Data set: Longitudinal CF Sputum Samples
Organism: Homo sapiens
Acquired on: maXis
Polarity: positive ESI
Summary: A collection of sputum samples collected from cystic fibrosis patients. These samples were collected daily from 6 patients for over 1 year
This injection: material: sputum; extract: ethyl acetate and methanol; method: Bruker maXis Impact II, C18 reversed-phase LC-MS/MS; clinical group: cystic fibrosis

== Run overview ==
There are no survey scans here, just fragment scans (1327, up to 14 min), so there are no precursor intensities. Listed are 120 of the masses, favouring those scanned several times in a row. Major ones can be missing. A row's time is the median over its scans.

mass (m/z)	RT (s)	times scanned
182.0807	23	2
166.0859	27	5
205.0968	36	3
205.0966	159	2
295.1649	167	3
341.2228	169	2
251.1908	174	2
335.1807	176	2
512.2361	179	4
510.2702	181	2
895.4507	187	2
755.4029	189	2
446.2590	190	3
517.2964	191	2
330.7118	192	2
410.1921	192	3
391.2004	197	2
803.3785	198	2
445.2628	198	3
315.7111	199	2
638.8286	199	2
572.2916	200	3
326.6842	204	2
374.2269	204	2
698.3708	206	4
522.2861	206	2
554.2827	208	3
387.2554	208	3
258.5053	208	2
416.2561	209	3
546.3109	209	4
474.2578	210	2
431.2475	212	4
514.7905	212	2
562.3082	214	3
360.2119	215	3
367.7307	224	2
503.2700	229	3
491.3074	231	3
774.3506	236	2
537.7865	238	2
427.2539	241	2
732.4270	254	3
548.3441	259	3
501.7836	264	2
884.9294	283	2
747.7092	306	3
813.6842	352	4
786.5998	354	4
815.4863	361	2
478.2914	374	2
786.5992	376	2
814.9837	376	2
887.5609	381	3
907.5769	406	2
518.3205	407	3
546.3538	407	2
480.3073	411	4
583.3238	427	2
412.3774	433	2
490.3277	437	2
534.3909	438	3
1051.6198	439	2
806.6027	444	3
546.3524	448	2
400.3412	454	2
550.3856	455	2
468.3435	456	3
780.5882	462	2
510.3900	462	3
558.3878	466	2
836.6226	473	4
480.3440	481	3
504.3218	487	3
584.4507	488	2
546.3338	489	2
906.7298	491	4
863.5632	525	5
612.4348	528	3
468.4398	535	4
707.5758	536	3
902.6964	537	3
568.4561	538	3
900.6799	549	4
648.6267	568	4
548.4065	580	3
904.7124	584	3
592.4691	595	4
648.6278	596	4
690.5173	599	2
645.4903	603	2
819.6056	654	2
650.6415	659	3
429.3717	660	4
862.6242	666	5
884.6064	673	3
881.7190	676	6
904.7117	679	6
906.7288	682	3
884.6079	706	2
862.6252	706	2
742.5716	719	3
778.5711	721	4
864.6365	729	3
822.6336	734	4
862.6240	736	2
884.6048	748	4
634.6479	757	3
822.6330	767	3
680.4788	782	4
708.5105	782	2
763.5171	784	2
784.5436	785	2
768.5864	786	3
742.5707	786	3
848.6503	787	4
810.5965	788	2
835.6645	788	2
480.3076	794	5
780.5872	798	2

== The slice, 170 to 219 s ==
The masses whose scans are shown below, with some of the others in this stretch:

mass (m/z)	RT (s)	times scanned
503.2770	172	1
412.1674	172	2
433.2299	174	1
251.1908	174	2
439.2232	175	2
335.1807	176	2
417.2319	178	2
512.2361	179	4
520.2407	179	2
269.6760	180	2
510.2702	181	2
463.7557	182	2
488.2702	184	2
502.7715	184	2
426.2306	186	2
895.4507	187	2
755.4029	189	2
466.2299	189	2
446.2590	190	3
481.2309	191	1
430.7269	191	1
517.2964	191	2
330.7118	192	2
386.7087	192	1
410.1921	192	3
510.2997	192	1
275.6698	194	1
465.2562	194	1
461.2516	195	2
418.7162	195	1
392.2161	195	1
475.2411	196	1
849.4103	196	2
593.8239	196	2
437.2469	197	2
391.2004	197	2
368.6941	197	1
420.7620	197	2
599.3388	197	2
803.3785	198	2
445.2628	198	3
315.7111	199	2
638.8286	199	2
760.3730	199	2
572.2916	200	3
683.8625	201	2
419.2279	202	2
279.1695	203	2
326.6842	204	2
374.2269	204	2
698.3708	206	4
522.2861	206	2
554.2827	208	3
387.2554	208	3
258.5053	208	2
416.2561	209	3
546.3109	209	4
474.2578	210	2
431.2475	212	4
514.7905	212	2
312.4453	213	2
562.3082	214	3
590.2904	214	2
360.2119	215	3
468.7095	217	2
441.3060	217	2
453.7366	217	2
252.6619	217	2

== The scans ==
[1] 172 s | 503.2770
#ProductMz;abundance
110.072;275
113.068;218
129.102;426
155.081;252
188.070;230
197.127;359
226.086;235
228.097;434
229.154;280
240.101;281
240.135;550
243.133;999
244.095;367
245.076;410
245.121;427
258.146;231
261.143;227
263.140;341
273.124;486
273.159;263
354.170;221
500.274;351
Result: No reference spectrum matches. No confident formula. By mass alone: 155.081 C7H11N2O2+, 129.102 C6H13N2O+.

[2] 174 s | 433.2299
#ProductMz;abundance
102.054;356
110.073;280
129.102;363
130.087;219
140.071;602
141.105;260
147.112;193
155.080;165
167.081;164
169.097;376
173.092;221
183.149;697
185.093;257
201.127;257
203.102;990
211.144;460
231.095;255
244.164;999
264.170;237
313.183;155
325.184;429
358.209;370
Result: Tentative composition C18H33N4O8+.

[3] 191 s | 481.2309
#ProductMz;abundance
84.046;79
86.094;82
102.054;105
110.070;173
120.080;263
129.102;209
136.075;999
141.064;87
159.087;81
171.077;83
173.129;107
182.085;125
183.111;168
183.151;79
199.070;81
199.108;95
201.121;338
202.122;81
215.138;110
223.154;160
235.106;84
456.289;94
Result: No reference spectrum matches. No confident formula. By mass alone: 136.075 C8H10NO+, 120.080 C8H10N+. Commonly read as 136.075 (tyrosine immonium), 120.080 (phenylalanine immonium), though other structures fit.

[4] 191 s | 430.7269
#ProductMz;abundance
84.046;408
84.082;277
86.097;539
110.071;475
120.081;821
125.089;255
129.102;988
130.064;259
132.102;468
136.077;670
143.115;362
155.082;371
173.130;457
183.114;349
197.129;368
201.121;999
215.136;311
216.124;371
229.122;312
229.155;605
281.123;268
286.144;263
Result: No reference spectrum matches. No confident formula. By mass alone: 132.102 C6H14NO2+, 129.102 C6H13N2O+, 110.071 C5H8N3+. Commonly read as 110.071 (histidine immonium), though other structures fit.

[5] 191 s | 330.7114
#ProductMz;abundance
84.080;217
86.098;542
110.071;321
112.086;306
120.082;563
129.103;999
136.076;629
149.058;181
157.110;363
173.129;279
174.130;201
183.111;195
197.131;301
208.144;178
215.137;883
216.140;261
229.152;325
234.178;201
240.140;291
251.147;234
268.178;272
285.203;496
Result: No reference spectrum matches. No confident formula. By mass alone: 110.071 C5H8N3+. Commonly read as 110.071 (histidine immonium), though other structures fit.

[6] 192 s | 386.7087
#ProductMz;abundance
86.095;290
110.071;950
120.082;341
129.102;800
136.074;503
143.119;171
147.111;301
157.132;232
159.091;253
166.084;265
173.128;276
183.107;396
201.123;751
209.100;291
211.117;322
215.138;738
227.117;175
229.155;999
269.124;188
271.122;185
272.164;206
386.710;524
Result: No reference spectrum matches. No confident formula. By mass alone: 173.128 C8H17N2O2+, 159.091 C10H11N2+, 129.102 C6H13N2O+. Commonly read as 159.091 (tryptophan immonium), though other structures fit.

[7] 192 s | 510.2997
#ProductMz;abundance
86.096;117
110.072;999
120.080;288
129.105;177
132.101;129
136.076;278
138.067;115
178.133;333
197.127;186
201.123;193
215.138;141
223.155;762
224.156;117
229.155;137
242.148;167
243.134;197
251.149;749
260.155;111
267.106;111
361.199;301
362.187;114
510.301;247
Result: Ion C23H40N7O6+, likely [M+H]+ of C23H39N7O6; structure open.

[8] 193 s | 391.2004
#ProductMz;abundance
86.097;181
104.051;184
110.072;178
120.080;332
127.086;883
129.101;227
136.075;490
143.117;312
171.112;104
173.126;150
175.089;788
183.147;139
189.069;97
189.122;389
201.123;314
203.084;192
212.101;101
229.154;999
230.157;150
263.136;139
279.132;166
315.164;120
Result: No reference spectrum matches. No confident formula. By mass alone: 127.086 C6H11N2O+, 120.080 C8H10N+, 86.097 C5H12N+. Commonly read as 120.080 (phenylalanine immonium), 86.097 (leucine or isoleucine immonium), though other structures fit.

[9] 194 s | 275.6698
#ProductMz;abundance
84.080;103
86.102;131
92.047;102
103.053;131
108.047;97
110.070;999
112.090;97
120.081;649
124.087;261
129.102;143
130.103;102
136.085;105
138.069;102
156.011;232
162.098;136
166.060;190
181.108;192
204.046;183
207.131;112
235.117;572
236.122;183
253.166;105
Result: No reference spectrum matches. No confident formula.

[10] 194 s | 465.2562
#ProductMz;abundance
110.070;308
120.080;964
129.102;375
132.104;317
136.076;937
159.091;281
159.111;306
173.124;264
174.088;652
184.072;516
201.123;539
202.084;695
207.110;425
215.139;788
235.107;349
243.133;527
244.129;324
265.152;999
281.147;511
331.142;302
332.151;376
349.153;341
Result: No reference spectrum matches. No confident formula. By mass alone: 159.091 C10H11N2+, 136.076 C8H10NO+, 129.102 C6H13N2O+, 120.080 C8H10N+, 110.070 C5H8N3+. Commonly read as 159.091 (tryptophan immonium), 136.076 (tyrosine immonium), 120.080 (phenylalanine immonium), though other structures fit.

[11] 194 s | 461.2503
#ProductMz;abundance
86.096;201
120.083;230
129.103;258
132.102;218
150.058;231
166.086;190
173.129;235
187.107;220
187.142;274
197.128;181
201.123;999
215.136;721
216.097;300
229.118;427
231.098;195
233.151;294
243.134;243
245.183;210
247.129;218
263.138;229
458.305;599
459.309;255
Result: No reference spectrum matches. No confident formula. By mass alone: 132.102 C6H14NO2+, 86.096 C5H12N+. Commonly read as 86.096 (leucine or isoleucine immonium), though other structures fit.

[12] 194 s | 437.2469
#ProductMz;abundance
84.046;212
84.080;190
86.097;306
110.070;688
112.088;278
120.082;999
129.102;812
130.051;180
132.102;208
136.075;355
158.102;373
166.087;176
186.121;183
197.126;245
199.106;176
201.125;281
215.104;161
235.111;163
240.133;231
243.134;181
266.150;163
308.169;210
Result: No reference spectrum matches. No confident formula. By mass alone: 136.075 C8H10NO+, 129.102 C6H13N2O+, 84.080 C5H10N+. Commonly read as 136.075 (tyrosine immonium), 84.080 (lysine or pipecolate immonium), though other structures fit.

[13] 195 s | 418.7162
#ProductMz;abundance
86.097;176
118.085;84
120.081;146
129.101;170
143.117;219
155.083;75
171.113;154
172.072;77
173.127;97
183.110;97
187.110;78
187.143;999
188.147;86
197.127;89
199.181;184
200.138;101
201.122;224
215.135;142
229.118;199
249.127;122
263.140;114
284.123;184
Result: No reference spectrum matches. No confident formula. By mass alone: 143.117 C7H15N2O+, 120.081 C8H10N+.

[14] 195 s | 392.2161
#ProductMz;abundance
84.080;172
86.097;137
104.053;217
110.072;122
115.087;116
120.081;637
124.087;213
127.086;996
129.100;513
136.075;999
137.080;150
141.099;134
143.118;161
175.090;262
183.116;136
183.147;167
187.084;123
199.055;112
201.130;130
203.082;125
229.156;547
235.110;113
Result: Ion C20H30N3O5+, likely [M+H]+ of C20H29N3O5; structure open. A better scan would help confirm this.
Ranked candidates for C20H29N3O5 [M+H]+: Tyr-Pro-Ile, CCC(C)C(NC(=O)C1CCCN1C(=O)C(N)Cc1ccc(O)cc1)C(=O)O, p=0.15; Tyr-Pro-Leu, CC(C)CC(NC(=O)C1CCCN1C(=O)C(N)Cc1ccc(O)cc1)C(=O)O, p=0.08; other, p=0.77

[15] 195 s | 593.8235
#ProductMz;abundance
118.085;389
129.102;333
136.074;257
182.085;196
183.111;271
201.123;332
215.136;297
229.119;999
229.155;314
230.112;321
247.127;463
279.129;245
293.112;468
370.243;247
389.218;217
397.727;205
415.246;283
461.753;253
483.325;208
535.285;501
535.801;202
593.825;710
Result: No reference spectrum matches. No confident formula. By mass alone: 129.102 C6H13N2O+.

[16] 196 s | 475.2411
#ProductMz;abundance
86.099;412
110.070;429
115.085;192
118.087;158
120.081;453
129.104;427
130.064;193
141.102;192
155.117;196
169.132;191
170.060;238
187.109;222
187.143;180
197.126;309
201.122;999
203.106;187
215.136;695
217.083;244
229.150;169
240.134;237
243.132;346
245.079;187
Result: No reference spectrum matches. No confident formula. By mass alone: 155.117 C8H15N2O+, 141.102 C7H13N2O+, 110.070 C5H8N3+. Commonly read as 110.070 (histidine immonium), though other structures fit.

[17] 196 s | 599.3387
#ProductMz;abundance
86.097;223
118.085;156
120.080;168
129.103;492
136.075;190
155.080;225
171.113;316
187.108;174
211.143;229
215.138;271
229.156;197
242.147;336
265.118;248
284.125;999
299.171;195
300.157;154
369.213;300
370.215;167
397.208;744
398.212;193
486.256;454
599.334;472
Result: Ion C27H47N6O9+, likely [M+H]+ of C27H46N6O9; structure open.

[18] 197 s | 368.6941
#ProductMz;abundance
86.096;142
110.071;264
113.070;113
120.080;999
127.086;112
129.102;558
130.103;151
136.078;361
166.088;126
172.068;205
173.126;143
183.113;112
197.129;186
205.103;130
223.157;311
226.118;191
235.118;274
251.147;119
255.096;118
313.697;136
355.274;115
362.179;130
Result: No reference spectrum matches. No confident formula. By mass alone: 129.102 C6H13N2O+, 86.096 C5H12N+.

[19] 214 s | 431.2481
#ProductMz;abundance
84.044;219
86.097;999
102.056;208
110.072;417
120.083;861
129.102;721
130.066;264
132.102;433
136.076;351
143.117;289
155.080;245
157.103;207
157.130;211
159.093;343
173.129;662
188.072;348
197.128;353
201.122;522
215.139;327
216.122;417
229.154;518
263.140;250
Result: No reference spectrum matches. No confident formula. By mass alone: 132.102 C6H14NO2+, 129.102 C6H13N2O+, 86.097 C5H12N+, 84.044 C4H6NO+. Commonly read as 86.097 (leucine or isoleucine immonium), 84.044 (glutamate or glutamine fragment), though other structures fit.

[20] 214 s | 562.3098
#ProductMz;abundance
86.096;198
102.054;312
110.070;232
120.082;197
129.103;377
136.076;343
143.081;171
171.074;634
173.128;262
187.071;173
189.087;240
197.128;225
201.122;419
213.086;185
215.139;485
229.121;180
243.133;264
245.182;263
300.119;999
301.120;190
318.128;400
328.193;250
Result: Tentative composition C24H44N5O10+.

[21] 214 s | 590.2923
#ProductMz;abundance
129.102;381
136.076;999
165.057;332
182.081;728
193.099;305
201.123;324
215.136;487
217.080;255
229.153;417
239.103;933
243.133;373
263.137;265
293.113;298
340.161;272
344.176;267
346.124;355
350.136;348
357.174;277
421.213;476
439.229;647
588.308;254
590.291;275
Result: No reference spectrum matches. No confident formula. By mass alone: 136.076 C8H10NO+, 129.102 C6H13N2O+. Commonly read as 136.076 (tyrosine immonium), though other structures fit.

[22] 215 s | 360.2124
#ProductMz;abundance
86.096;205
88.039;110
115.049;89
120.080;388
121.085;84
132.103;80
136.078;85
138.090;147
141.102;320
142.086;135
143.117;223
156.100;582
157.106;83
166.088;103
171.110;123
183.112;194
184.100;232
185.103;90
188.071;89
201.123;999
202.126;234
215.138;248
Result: Tentative composition C16H30N3O6+.
Ranked candidates for C16H29N3O6 [M+H]+: Asp-Ile-Ile, CCC(C)C(NC(=O)C(NC(=O)C(N)CC(=O)O)C(C)CC)C(=O)O, p=0.14; Asp-Ile-Leu, CCC(C)C(NC(=O)C(N)CC(=O)O)C(=O)NC(CC(C)C)C(=O)O, p=0.09; Asp-Leu-Leu, CC(C)CC(NC(=O)C(CC(C)C)NC(=O)C(N)CC(=O)O)C(=O)O, p=0.06; Leu-Asp-Leu, CC(C)CC(N)C(=O)NC(CC(=O)O)C(=O)NC(CC(C)C)C(=O)O, p=0.05; Asp-Leu-Ile, CCC(C)C(NC(=O)C(CC(C)C)NC(=O)C(N)CC(=O)O)C(=O)O, p=0.04; other, p=0.62

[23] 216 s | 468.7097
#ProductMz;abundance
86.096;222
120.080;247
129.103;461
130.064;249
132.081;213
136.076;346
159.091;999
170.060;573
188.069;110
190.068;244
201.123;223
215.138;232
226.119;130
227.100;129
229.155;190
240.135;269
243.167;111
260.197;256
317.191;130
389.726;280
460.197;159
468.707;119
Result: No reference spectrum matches. No confident formula. By mass alone: 159.091 C10H11N2+, 136.076 C8H10NO+, 132.081 C9H10N+, 120.080 C8H10N+, 86.096 C5H12N+. Commonly read as 159.091 (tryptophan immonium), 136.076 (tyrosine immonium), 120.080 (phenylalanine immonium), though other structures fit.

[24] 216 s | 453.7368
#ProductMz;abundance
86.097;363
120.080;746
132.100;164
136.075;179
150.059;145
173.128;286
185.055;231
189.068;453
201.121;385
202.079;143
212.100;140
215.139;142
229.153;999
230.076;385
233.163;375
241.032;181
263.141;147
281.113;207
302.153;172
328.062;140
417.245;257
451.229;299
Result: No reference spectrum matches. No confident formula. By mass alone: 136.075 C8H10NO+, 120.080 C8H10N+, 86.097 C5H12N+. Commonly read as 136.075 (tyrosine immonium), 120.080 (phenylalanine immonium), 86.097 (leucine or isoleucine immonium), though other structures fit.

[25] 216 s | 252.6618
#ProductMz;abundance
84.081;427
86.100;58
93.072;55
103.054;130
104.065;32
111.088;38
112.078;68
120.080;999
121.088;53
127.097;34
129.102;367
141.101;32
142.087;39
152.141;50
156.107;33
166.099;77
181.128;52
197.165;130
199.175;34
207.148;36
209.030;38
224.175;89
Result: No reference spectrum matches. No confident formula.

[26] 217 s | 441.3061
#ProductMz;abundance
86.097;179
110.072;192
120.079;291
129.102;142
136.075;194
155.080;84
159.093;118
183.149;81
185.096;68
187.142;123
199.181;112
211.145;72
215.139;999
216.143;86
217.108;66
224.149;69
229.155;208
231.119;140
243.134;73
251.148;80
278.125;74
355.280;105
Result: Ion C22H41N4O5+, likely [M+H]+ of C22H40N4O5; structure open. A better scan would help confirm this.

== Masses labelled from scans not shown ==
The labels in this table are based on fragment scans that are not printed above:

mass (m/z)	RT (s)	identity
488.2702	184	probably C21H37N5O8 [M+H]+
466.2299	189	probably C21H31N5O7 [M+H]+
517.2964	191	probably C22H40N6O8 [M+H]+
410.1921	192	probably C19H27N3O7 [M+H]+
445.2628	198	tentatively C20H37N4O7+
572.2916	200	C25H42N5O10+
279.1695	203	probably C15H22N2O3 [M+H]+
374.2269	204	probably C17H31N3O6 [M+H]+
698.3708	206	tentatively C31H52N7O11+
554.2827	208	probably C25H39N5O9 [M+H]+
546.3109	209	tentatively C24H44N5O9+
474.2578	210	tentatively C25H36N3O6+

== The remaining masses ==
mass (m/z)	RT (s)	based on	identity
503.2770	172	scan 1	unknown
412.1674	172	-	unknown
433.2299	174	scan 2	tentatively C18H33N4O8+
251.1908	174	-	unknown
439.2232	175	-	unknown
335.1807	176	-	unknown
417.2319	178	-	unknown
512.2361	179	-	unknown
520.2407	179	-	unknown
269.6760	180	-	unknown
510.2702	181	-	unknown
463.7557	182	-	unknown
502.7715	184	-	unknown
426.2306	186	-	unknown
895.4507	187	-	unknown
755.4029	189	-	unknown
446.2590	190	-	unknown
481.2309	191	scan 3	unknown
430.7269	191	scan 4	unknown
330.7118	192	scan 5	unknown
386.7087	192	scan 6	unknown
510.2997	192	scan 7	probably C23H39N7O6 [M+H]+
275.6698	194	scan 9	unknown
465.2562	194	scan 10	unknown
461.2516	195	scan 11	unknown
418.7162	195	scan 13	unknown
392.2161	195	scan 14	probably C20H29N3O5 [M+H]+
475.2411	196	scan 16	unknown
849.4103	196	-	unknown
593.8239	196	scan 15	unknown
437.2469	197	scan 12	unknown
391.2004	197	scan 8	unknown
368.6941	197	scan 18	unknown
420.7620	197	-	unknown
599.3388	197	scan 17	probably C27H46N6O9 [M+H]+
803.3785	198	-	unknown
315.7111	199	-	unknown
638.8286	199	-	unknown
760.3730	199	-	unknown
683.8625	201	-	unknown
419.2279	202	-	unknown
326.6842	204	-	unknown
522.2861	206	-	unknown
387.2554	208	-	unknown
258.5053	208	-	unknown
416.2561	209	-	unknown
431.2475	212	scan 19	unknown
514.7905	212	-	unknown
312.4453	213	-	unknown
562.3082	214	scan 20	tentatively C24H44N5O10+
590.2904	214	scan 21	unknown
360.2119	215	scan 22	tentatively C16H30N3O6+
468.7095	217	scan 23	unknown
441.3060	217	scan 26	probably C22H40N4O5 [M+H]+
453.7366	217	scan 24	unknown
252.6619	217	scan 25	unknown